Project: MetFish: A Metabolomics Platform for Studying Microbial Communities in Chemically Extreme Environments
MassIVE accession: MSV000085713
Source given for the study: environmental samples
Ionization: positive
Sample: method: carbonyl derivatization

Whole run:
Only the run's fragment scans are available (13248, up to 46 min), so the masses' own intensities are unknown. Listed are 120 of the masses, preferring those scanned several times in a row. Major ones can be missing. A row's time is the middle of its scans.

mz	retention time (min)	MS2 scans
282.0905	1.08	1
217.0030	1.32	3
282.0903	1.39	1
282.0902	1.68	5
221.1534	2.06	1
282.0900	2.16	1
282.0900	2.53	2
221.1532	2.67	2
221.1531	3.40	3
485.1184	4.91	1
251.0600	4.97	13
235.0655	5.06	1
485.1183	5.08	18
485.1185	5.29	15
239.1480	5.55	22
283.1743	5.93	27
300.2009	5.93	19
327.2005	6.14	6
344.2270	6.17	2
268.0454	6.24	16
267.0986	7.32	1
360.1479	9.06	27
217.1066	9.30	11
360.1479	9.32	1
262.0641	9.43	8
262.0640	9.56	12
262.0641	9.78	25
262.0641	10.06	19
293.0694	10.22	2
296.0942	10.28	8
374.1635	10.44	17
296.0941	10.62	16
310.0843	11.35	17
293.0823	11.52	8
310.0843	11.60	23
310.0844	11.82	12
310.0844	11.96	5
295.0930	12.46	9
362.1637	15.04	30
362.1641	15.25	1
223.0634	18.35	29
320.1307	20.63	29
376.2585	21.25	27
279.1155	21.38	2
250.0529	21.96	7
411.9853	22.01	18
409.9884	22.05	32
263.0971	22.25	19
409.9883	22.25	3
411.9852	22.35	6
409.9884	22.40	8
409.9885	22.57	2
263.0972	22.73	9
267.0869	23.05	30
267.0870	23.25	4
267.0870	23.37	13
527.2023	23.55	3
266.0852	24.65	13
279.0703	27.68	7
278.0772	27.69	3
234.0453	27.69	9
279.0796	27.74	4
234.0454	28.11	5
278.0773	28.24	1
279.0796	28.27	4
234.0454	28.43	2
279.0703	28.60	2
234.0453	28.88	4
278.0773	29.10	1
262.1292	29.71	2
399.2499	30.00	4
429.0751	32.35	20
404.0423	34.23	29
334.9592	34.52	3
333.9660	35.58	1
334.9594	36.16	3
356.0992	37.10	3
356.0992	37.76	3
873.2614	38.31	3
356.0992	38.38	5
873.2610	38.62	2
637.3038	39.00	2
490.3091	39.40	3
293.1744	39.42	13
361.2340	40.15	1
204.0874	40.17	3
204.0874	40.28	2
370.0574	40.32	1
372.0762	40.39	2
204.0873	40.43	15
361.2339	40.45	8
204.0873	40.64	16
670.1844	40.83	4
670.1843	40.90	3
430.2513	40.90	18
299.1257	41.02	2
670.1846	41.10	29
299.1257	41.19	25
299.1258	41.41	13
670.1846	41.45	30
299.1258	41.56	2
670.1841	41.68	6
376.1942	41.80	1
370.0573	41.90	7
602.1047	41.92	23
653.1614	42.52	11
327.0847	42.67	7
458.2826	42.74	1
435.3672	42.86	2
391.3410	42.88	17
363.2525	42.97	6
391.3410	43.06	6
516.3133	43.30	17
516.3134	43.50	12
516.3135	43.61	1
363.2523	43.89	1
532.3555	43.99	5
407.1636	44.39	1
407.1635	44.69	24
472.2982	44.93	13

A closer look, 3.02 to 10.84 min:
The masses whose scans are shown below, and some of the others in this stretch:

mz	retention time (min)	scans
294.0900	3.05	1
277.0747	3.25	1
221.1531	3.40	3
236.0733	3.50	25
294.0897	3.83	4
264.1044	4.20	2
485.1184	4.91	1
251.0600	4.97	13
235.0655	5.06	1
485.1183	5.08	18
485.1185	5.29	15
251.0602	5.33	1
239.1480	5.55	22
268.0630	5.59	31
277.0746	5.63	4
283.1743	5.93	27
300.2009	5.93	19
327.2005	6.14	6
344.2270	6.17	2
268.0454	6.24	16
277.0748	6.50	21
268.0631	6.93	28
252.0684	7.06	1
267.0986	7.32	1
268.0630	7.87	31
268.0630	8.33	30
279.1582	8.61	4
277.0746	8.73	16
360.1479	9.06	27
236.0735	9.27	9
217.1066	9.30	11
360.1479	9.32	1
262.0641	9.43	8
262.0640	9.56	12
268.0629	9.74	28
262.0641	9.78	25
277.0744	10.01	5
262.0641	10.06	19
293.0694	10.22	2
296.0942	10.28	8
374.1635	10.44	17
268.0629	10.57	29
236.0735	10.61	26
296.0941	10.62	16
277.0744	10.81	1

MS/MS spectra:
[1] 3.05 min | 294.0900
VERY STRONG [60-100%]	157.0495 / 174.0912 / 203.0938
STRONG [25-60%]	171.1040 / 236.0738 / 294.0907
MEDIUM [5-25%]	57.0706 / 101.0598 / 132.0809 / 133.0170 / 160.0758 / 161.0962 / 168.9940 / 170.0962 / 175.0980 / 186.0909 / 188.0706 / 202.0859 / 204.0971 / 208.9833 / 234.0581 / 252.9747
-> Likely formula C13H15N3O3S ([M+H]+, ion C13H16N3O3S+). Likely class: Naphthalenes.
Candidates for C13H15N3O3S [M+H]+, with the chance of each: CN(C)c1cccc2c(S(=O)(=O)NNC=O)cccc12 (in silico) (0.13); something else (0.87)
Peaks: 57.0706 = C4H9+; 101.0598 = C5H9O2+; 132.0809 = C9H10N+; 157.0495 = C5H7N3O3+•; 160.0758 = C10H10NO+; 161.0962 = C11H13O+; 168.9940 = C5H3N3O2S+•; 170.0962 = C12H12N+; 174.0912 = C11H12NO+; 188.0706 = C11H10NO2+; 294.0907 = precursor

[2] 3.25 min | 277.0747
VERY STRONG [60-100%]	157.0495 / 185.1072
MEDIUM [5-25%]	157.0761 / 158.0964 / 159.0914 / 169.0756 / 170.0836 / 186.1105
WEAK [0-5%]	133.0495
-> Probably not a sample metabolite as such: calcium adduct ion, CaC14H13N4+.

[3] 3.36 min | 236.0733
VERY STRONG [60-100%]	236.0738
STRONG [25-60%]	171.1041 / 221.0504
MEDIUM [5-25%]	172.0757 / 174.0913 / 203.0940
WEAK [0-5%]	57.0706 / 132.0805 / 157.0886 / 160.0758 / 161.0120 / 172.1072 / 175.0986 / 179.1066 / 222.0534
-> The ion is C12H14NO2S+.
Peaks: 57.0706 = C4H9+; 132.0805 = C9H10N+; 160.0758 = C10H10NO+ (C2H4OS lost); 172.0757 = C11H10NO+ (CH4OS lost); 174.0913 = C11H12NO+ (CH2OS lost); 203.0940 = C12H13NO2+•; 236.0738 = precursor

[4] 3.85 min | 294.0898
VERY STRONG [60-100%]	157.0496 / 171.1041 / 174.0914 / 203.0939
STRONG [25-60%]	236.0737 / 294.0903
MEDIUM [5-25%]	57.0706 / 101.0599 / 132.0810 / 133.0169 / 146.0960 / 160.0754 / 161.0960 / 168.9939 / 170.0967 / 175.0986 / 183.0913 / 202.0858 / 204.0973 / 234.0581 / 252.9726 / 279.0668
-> Likely formula C13H15N3O3S ([M+H]+, ion C13H16N3O3S+).
Candidates for C13H15N3O3S [M+H]+, with the chance of each: CN(C)c1cccc2c(S(=O)(=O)NNC=O)cccc12 (in silico) (0.13); something else (0.87)
Peaks: 57.0706 = C4H9+; 101.0599 = C5H9O2+; 132.0810 = C9H10N+; 157.0496 = C5H7N3O3+•; 160.0754 = C10H10NO+; 161.0960 = C11H13O+; 168.9939 = C5H3N3O2S+•; 170.0967 = C12H12N+; 174.0914 = C11H12NO+; 294.0903 = precursor

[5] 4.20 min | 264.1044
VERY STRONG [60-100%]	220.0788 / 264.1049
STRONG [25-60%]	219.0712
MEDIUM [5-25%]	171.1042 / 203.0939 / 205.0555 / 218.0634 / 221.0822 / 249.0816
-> Likely formula C14H17NO2S ([M+H]+, ion C14H18NO2S+).

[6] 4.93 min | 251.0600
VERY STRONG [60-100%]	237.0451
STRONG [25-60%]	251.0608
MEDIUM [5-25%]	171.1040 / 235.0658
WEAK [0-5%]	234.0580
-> Best ion formula, uncertain: C10H11N4O2S+.
Peaks: 237.0451 = C9H9N4O2S+ (CH2 lost); 251.0608 = precursor

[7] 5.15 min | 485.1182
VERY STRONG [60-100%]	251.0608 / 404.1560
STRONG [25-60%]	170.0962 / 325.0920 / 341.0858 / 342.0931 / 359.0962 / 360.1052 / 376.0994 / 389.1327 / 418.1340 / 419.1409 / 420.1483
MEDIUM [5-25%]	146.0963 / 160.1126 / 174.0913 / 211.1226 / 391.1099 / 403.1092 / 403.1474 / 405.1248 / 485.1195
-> Low-mass fragments fit 160.1126 C11H14N+.

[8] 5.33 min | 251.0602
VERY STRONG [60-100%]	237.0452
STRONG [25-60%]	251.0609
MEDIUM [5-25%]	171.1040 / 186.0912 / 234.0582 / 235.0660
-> Best ion formula, uncertain: C10H11N4O2S+.
Peaks: 237.0452 = C9H9N4O2S+ (CH2 lost); 251.0609 = precursor

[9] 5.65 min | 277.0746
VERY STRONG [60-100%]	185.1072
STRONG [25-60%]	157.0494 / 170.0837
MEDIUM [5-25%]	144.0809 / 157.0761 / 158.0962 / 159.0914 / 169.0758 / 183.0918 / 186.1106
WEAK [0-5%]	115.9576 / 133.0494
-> Low-mass fragments fit 157.0761 C10H9N2+, 144.0809 C10H10N+.

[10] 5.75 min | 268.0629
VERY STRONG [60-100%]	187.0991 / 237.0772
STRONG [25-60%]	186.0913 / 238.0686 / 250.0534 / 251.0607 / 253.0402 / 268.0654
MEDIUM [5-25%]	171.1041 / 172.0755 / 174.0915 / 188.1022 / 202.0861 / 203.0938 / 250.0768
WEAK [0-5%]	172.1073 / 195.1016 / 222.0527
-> Likely formula C12H13NO4S ([M+H]+, ion C12H14NO4S+). A better scan would help confirm this.
Peaks: 172.0755 = C11H10NO+ (CH4O3S lost); 174.0915 = C11H12NO+ (CH2O3S lost); 186.0913 = C12H12NO+ (H2O3S lost); 187.0991 = C12H13NO+•; 202.0861 = C12H12NO2+ (H2O2S lost); 250.0534 = C12H12NO3S+ (H2O lost); 268.0654 = precursor

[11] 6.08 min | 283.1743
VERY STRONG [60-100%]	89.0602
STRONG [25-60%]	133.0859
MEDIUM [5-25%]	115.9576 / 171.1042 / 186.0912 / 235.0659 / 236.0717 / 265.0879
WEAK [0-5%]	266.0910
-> Likely Hexaethylene glycol, OCCOCCOCCOCCOCCOCCO (C12H26O7, [M+H]+).
Candidates for C12H26O7 [M+H]+, with the chance of each: Hexaethylene glycol, OCCOCCOCCOCCOCCOCCO (0.73); something else (0.27)
Peaks: 89.0602 = C4H9O2+ (*CCOCCO); 133.0859 = C6H13O3+ (*CCOCCOCCO)

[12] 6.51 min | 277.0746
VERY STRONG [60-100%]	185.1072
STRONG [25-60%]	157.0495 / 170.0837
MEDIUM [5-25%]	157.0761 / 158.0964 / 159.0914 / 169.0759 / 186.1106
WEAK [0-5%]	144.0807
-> Probably not a sample metabolite as such: calcium adduct ion, CaC14H13N4+.

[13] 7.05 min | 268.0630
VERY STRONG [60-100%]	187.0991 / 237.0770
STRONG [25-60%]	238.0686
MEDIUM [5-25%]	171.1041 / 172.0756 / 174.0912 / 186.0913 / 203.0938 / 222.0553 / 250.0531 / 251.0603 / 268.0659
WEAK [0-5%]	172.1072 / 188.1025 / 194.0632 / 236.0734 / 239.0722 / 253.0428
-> The ion is C12H14NO4S+. A better scan would help confirm this. Much of the strong signal is not assigned to this ion.

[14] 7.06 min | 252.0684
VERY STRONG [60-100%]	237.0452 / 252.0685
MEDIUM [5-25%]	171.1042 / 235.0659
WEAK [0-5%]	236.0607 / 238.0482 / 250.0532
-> The ion is C12H14NO3S+.

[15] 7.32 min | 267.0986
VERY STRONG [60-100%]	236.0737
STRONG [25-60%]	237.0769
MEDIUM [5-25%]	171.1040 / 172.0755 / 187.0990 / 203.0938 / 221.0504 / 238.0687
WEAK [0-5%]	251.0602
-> Best ion formula, uncertain: C12H16N3O2S+. The selected precursor is its M+1 isotope peak.

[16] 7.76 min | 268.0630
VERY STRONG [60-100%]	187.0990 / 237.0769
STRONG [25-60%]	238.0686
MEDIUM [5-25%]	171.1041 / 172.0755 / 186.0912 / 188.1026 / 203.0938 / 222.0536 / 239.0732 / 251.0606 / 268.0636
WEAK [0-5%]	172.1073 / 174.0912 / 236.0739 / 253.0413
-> The ion is C12H14NO4S+. A better scan would help confirm this. Much of the strong signal is not assigned to this ion.

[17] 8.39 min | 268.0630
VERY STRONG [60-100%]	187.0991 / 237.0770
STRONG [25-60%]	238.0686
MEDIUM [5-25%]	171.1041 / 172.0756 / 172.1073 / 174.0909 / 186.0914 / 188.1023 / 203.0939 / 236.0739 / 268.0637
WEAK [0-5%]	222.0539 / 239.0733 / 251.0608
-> Likely formula C12H13NO4S ([M+H]+, ion C12H14NO4S+). Much of the strong signal is not assigned to this ion.

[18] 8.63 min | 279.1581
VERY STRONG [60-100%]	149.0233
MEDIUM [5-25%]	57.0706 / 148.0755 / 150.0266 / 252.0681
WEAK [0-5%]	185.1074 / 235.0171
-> Likely formula C16H22O4 ([M+H]+, ion C16H23O4+). Likely class: Benzene and substituted derivatives.
Candidates for C16H22O4 [M+H]+, with the chance of each: Dibutyl phthalate, CCCCOC(=O)c1ccccc1C(=O)OCCCC (0.29); Diisobutyl phthalate, CC(C)COC(=O)c1ccccc1C(=O)OCC(C)C (0.18); Octyl hydrogen phthalate, CCCCCCCCOC(=O)c1ccccc1C(=O)O (0.05); 2-Methyl butyl propyl phthalate, CCCOC(=O)c1ccccc1C(=O)OCC(C)CC (0.03); something else (0.45)
Peaks: 57.0706 = C4H9+; 149.0233 = C8H5O3+

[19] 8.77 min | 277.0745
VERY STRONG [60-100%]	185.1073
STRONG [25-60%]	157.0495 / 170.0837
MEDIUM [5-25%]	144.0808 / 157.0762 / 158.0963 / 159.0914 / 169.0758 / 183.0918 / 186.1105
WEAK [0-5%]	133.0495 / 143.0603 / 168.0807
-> Low-mass fragments fit 157.0762 C10H9N2+, 144.0808 C10H10N+.

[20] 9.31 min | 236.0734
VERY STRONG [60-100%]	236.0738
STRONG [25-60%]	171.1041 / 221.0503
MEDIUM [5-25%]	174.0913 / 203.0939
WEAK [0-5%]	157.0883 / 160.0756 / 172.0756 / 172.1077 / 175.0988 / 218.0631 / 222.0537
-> The ion is C12H14NO2S+.
Peaks: 157.0883 = C11H11N+•; 160.0756 = C10H10NO+ (C2H4OS lost); 172.0756 = C11H10NO+ (CH4OS lost); 174.0913 = C11H12NO+ (CH2OS lost); 203.0939 = C12H13NO2+•; 236.0738 = precursor

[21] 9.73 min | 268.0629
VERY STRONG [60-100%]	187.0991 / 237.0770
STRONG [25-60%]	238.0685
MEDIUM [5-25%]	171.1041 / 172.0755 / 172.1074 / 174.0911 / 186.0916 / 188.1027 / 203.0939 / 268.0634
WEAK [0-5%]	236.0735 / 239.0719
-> Likely formula C12H13NO4S ([M+H]+, ion C12H14NO4S+). Likely class: Naphthalenes. A better scan would help confirm this.
Candidates for C12H13NO4S [M+H]+, with the chance of each: 6-(dimethylamino)-4-hydroxynaphthalene-2-sulfonic acid, CN(C)c1ccc2cc(S(=O)(=O)O)cc(O)c2c1 (0.14); 5-(dimethylamino)-1-hydroxynaphthalene-2-sulfonic acid, CN(C)c1cccc2c(O)c(S(=O)(=O)O)ccc12 (0.14); something else (0.72)
Peaks: 172.0755 = C11H10NO+ (CH4O3S lost); 174.0911 = C11H12NO+ (CH2O3S lost); 186.0916 = C12H12NO+ (H2O3S lost); 187.0991 = C12H13NO+•; 203.0939 = C12H13NO2+•; 268.0634 = precursor

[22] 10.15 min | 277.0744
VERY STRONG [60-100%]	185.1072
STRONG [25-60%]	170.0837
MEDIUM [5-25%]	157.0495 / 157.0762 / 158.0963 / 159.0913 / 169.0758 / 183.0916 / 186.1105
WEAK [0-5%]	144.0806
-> Probably not a sample metabolite as such: calcium adduct ion, CaC14H13N4+.

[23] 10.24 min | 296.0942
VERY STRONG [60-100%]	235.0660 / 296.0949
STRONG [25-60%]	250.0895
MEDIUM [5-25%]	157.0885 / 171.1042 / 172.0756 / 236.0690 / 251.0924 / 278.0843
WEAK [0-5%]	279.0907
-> Likely formula C14H17NO4S ([M+H]+, ion C14H18NO4S+).

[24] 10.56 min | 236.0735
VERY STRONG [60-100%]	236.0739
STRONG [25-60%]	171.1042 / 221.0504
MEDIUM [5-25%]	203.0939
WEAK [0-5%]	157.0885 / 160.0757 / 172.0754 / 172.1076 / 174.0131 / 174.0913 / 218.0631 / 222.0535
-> The ion is C12H14NO2S+.

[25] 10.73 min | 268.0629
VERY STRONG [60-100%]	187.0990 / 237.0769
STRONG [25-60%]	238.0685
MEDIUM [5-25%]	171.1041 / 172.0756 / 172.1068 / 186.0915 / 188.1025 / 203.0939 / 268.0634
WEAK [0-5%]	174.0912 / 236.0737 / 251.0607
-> Likely formula C12H13NO4S ([M+H]+, ion C12H14NO4S+).

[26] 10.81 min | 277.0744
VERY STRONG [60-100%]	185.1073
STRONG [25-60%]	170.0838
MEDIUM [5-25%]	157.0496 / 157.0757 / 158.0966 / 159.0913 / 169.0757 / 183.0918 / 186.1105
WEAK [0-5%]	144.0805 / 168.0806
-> Probably not a sample metabolite as such: calcium adduct ion, CaC14H13N4+.

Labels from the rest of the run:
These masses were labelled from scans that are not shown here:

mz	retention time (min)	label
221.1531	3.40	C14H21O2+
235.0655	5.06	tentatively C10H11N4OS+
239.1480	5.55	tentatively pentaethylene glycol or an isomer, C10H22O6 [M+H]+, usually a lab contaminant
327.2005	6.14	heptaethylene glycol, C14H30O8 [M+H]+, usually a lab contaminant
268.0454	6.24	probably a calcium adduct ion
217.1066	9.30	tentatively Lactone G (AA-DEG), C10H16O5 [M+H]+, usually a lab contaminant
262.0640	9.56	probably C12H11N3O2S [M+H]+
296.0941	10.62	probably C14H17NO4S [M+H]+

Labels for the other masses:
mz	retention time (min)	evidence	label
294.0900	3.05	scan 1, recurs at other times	probably C13H15N3O3S [M+H]+ (perhaps background, or a peak's tail)
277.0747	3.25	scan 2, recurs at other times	probably a calcium adduct ion (perhaps background, or a peak's tail)
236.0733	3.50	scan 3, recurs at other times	C12H14NO2S+ (perhaps background, or a peak's tail)
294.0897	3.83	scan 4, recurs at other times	probably C13H15N3O3S [M+H]+ (perhaps background, or a peak's tail)
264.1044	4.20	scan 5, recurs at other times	probably C14H17NO2S [M+H]+ (perhaps background, or a peak's tail)
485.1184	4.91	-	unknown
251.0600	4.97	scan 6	tentatively C10H11N4O2S+
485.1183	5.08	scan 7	unknown
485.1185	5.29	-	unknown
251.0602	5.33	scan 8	tentatively C10H11N4O2S+
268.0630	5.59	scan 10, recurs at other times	probably C12H13NO4S [M+H]+ (perhaps background, or a peak's tail)
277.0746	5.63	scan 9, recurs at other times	unknown (perhaps background, or a peak's tail)
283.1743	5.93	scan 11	likely Hexaethylene glycol, C12H26O7 [M+H]+, usually a lab contaminant
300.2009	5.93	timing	probably [M+NH4]+ of the molecule that gives 283.1743 (likely Hexaethylene glycol), usually a lab contaminant
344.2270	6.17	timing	probably [M+NH4]+ of the molecule that gives 327.2005 (heptaethylene glycol), usually a lab contaminant
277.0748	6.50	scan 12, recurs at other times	probably a calcium adduct ion (perhaps background, or a peak's tail)
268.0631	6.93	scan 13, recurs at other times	probably C12H14NO4S+ (the spectrum may be mixed) (perhaps background, or a peak's tail)
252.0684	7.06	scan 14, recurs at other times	probably C12H14NO3S+ (perhaps background, or a peak's tail)
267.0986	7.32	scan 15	perhaps an isotope peak of C12H16N3O2S+
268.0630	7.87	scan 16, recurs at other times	probably C12H14NO4S+ (the spectrum may be mixed) (perhaps background, or a peak's tail)
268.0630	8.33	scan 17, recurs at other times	probably C12H13NO4S [M+H]+ (the spectrum may be mixed) (perhaps background, or a peak's tail)
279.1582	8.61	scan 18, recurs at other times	probably C16H22O4 [M+H]+ (perhaps background, or a peak's tail)
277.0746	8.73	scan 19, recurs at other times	unknown (perhaps background, or a peak's tail)
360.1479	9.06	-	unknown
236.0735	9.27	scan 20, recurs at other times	C12H14NO2S+ (perhaps background, or a peak's tail)
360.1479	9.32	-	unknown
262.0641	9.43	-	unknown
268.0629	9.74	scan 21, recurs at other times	probably C12H13NO4S [M+H]+ (perhaps background, or a peak's tail)
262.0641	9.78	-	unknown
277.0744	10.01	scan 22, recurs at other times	probably a calcium adduct ion (perhaps background, or a peak's tail)
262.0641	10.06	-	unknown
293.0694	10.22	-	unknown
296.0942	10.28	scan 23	probably C14H17NO4S [M+H]+
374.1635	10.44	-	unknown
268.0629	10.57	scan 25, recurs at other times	probably C12H13NO4S [M+H]+ (perhaps background, or a peak's tail)
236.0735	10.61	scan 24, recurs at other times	probably C12H14NO2S+ (perhaps background, or a peak's tail)
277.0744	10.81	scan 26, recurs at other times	probably a calcium adduct ion (perhaps background, or a peak's tail)

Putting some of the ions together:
- At 5.93 min, 2 masses probably come from one molecule, likely Hexaethylene glycol (C12H26O7), usually a lab contaminant: 283.1743 [M+H]+ and 300.2009 [M+NH4]+.
- At 6.14 min, 2 masses probably come from one molecule, heptaethylene glycol (C14H30O8), usually a lab contaminant: 327.2005 [M+H]+ and 344.2270 [M+NH4]+.